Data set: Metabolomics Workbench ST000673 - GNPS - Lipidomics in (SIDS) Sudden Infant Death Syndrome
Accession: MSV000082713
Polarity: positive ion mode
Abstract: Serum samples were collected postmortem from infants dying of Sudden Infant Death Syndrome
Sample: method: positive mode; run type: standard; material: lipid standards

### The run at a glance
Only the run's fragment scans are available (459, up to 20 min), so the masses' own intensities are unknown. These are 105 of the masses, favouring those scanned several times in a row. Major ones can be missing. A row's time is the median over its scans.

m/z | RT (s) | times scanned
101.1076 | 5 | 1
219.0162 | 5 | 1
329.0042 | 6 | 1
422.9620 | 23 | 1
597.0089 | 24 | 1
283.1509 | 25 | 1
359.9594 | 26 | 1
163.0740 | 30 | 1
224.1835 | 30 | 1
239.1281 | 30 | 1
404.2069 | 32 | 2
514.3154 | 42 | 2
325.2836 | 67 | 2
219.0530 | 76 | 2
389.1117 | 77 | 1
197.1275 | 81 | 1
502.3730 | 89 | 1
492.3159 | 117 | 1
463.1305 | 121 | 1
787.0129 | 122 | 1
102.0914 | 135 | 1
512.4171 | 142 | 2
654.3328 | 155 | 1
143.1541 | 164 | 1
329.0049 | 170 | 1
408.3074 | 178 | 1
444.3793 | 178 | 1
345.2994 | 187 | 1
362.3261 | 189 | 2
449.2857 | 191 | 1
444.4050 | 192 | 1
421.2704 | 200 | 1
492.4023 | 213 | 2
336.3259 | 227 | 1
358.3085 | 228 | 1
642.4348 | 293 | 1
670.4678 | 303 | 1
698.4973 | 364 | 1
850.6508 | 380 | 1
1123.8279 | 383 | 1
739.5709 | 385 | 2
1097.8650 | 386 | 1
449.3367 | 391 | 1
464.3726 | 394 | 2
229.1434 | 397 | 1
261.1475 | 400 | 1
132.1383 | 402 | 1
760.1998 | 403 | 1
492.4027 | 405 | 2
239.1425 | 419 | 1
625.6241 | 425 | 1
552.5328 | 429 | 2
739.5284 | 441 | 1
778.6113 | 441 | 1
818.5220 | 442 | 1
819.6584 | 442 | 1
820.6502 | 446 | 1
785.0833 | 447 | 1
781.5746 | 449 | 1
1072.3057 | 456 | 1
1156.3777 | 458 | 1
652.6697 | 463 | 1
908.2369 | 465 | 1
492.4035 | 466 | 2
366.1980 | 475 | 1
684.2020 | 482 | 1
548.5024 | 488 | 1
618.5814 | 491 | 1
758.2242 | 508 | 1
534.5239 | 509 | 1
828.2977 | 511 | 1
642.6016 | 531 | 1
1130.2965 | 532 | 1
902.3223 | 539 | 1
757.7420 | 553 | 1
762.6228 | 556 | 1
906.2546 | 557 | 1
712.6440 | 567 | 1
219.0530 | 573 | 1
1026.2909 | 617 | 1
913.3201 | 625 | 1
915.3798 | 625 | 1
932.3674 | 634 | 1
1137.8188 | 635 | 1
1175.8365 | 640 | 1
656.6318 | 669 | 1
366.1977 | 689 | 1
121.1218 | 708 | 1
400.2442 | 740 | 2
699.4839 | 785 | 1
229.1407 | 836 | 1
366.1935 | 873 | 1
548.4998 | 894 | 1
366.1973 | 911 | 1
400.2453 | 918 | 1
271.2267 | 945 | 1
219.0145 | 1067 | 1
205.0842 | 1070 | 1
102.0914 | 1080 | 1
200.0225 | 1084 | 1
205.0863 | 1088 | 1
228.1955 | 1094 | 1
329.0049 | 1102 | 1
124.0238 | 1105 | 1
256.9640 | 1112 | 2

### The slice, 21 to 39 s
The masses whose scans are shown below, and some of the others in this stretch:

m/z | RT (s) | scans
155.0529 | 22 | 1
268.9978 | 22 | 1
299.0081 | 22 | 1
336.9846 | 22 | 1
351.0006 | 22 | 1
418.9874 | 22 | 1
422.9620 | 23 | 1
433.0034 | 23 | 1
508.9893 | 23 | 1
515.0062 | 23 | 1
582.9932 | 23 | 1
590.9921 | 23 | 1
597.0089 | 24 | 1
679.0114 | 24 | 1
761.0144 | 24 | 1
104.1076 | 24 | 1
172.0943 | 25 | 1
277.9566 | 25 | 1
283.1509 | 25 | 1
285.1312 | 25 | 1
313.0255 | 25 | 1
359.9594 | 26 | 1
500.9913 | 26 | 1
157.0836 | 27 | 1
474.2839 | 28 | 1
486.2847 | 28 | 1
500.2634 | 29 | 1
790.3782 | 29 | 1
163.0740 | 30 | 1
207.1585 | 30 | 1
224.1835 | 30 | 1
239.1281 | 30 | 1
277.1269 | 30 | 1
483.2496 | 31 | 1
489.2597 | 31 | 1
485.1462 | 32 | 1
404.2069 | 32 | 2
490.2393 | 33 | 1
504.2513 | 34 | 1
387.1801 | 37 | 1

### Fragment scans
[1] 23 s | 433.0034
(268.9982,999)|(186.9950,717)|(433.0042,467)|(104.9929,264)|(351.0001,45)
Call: Likely salt cluster ion: C10H15O10Na6+. Confidence 0.83.

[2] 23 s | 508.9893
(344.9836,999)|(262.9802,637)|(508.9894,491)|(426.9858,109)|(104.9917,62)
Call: Likely inorganic or metal-containing ion. Confidence 0.80.

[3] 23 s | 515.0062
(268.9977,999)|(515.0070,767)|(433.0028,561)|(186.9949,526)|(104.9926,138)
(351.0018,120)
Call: Likely salt cluster ion: C12H18O12Na7+. Confidence 0.92.

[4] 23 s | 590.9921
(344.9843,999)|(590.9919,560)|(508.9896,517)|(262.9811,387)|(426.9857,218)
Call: Likely inorganic or metal-containing ion. Confidence 0.80.

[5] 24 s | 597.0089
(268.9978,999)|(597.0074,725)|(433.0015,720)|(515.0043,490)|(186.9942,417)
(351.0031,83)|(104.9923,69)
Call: Likely salt cluster ion: C14H21O14Na8+. Confidence 0.87.

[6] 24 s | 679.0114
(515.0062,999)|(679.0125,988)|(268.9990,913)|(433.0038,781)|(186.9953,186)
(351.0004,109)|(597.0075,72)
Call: Likely salt cluster ion: C16H24O16Na9+. Confidence 0.87.

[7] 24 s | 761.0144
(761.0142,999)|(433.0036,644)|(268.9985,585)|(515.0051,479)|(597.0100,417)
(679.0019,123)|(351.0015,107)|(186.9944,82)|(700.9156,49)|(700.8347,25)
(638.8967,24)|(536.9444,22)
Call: Likely salt cluster ion: C18H27O18Na10+. Confidence 0.86.

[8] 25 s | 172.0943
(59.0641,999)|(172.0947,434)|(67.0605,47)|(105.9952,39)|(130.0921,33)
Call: Composition C6H15NNaO3+; not identified further. This ion alone may not settle the call. Some main peaks are unassigned, so the spectrum may be mixed.

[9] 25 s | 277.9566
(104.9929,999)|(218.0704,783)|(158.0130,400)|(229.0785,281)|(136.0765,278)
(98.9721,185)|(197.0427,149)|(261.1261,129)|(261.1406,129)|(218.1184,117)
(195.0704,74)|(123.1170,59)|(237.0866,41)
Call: No annotation.

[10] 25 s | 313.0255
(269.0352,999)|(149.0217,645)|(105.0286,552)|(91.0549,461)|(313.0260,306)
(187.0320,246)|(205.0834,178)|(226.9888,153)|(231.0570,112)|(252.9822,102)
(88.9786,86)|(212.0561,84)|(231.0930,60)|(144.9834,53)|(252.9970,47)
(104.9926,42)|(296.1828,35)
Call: Neutral losses: CO2 to 269.0352. Low-mass fragments fit 91.0549 C7H7+. Often a marker: 91.0549 (benzyl or tropylium); isomers are possible.

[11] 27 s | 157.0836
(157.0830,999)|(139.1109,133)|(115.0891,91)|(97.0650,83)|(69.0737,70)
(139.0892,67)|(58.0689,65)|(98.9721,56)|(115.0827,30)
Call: Tentative composition C6H14NaO3+. The call may need more than this one scan.

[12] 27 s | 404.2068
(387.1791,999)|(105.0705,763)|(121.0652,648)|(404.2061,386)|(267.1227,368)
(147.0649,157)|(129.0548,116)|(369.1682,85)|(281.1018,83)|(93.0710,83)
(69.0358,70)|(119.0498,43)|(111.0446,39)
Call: Likely formula C22H26O6 ([M+NH4]+, ion C22H30NO6+). Confidence 0.99.
Candidates for C22H26O6 [M+NH4]+, with the chance of each:
  Cc1ccc(C2OC3COC(c4ccc(C)cc4)OC3C(C(O)CO)O2)cc1, p=47%
  Cc1cccc(C2OC3COC(c4cccc(C)c4)OC3C(C(O)CO)O2)c1, p=6%
  Cc1ccccc1C1OC2COC(c3ccccc3C)OC2C(C(O)CO)O1, p=5%
  Cc1ccc(C2OCC(C3OC(c4ccc(C)cc4)OC3C(O)CO)O2)cc1, p=4%
  not listed, p=38%
Assigned peaks:
  404.2061: precursor
  387.1791: C22H27O6+ loss of NH3
  369.1682: C22H25O5+ loss of H2O + NH3
  281.1018: C14H17O6+
  267.1227: C14H19O5+
  147.0649: C6H11O4+
  129.0548: C6H9O3+
  121.0652: C8H9O+
  119.0498: C8H7O+
  105.0705: C8H9+
  93.0710: C7H9+

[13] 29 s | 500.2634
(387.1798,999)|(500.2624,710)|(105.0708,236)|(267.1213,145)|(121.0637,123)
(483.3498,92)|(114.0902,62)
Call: Formula candidates: C28H38NO7+, score 0.51. Assuming C28H38NO7+: fragment formulas: 387.1798 C22H27O6+, 267.1213 C14H19O5+, 121.0637 C8H9O+, 105.0708 C8H9+.

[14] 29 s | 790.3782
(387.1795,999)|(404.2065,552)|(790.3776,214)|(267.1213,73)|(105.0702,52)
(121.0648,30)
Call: Comes out with scan 12, and the two masses fit one molecule, C22H26O6, as [M+NH4]+ there and [2M+NH4]+ here. So this ion is probably C44H56NO12+.
Assigned peaks:
  790.3776: precursor
  404.2065: C22H30NO6+
  387.1795: C22H27O6+
  267.1213: C14H19O5+
  105.0702: C8H9+

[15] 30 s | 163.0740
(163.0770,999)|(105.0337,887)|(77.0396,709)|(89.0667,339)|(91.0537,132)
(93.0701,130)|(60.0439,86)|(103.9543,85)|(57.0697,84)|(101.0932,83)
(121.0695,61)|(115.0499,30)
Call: Low-mass fragments fit 93.0701 C7H9+, 91.0537 C7H7+, 57.0697 C4H9+.

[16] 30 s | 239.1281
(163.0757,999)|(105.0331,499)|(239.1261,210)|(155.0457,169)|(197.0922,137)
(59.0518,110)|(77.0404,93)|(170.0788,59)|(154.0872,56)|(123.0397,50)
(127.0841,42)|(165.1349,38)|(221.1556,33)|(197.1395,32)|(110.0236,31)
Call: Formula candidates: C13H19O4+, score 0.21.

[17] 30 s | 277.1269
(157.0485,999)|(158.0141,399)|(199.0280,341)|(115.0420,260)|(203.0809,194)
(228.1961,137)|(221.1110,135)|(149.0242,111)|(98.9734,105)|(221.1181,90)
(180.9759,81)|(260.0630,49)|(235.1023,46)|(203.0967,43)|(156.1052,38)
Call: [M+H]+ of C12H20O7; probably Triethyl citrate, CCOC(=O)CC(O)(CC(=O)OCC)C(=O)OCC or a near isomer.

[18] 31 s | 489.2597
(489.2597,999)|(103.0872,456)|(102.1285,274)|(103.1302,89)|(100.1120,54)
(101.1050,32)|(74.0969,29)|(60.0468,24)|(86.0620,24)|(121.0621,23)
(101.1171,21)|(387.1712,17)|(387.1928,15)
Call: Low-mass fragments fit 103.0872 C4H11N2O+, 102.1285 C6H16N+, 100.1120 C6H14N+, 74.0969 C4H12N+.

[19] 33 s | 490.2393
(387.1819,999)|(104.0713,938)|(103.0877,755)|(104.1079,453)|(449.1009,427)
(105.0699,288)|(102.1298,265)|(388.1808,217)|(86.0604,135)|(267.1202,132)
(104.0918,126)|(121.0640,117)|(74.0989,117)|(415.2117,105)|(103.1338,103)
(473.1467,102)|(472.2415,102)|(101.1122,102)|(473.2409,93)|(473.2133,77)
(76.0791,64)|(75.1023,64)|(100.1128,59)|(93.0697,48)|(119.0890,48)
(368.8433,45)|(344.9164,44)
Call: Low-mass fragments fit 105.0699 C8H9+, 104.1079 C5H14NO+, 104.0713 C4H10NO2+, 100.1128 C6H14N+, 86.0604 C4H8NO+. Often a marker: 104.1079 (choline); isomers are possible.

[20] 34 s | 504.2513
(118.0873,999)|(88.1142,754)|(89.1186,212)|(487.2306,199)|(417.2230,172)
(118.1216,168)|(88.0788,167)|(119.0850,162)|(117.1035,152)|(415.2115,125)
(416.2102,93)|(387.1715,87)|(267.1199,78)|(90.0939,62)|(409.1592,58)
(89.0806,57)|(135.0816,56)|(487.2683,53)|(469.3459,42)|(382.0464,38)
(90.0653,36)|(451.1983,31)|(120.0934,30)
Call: Low-mass fragments fit 119.0850 C9H11+, 118.1216 C6H16NO+.

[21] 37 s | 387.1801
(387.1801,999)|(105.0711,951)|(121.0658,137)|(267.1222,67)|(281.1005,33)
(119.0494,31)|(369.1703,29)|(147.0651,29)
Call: Elutes with scan 12, and together they fit one molecule, C22H26O6, as [M+NH4]+ there and [M+H]+ here. So this ion is probably C22H27O6+.

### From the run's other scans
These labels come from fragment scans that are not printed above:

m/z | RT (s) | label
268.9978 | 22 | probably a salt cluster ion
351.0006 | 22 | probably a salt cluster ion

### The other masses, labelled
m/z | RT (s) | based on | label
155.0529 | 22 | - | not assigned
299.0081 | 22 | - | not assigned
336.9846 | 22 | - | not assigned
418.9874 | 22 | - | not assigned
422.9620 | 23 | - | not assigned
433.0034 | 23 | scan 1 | probably a salt cluster ion
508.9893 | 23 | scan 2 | probably an inorganic or metal-containing ion
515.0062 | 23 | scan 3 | probably a salt cluster ion
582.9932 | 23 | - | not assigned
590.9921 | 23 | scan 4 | probably an inorganic or metal-containing ion
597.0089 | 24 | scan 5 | probably a salt cluster ion
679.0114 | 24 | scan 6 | probably a salt cluster ion
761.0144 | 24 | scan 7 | probably a salt cluster ion
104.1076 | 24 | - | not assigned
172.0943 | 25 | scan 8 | probably C6H15NNaO3+ (the spectrum may be mixed)
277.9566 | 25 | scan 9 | not assigned
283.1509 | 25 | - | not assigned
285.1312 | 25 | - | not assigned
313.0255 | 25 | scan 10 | not assigned
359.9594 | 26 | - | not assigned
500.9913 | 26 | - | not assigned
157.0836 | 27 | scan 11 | tentatively C6H14NaO3+
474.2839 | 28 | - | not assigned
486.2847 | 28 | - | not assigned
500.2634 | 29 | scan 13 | not assigned
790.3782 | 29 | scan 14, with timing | probably [2M+NH4]+ of the molecule that gives 404.2069 (C22H26O6)
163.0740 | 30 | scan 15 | not assigned
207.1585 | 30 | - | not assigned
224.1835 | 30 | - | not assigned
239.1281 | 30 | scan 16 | not assigned
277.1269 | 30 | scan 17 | likely Triethyl citrate or an isomer, C12H20O7 [M+H]+, usually a lab contaminant
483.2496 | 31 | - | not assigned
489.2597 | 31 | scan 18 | not assigned
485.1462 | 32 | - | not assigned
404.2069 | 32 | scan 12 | probably C22H26O6 [M+NH4]+
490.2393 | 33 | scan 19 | not assigned
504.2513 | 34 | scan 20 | not assigned
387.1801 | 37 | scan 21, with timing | probably [M+H]+ of the molecule that gives 404.2069 (C22H26O6)

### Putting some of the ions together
- At 32 s, 3 masses probably come from one molecule, C22H26O6: 404.2069 [M+NH4]+, 387.1801 [M+H]+ and 790.3782 [2M+NH4]+.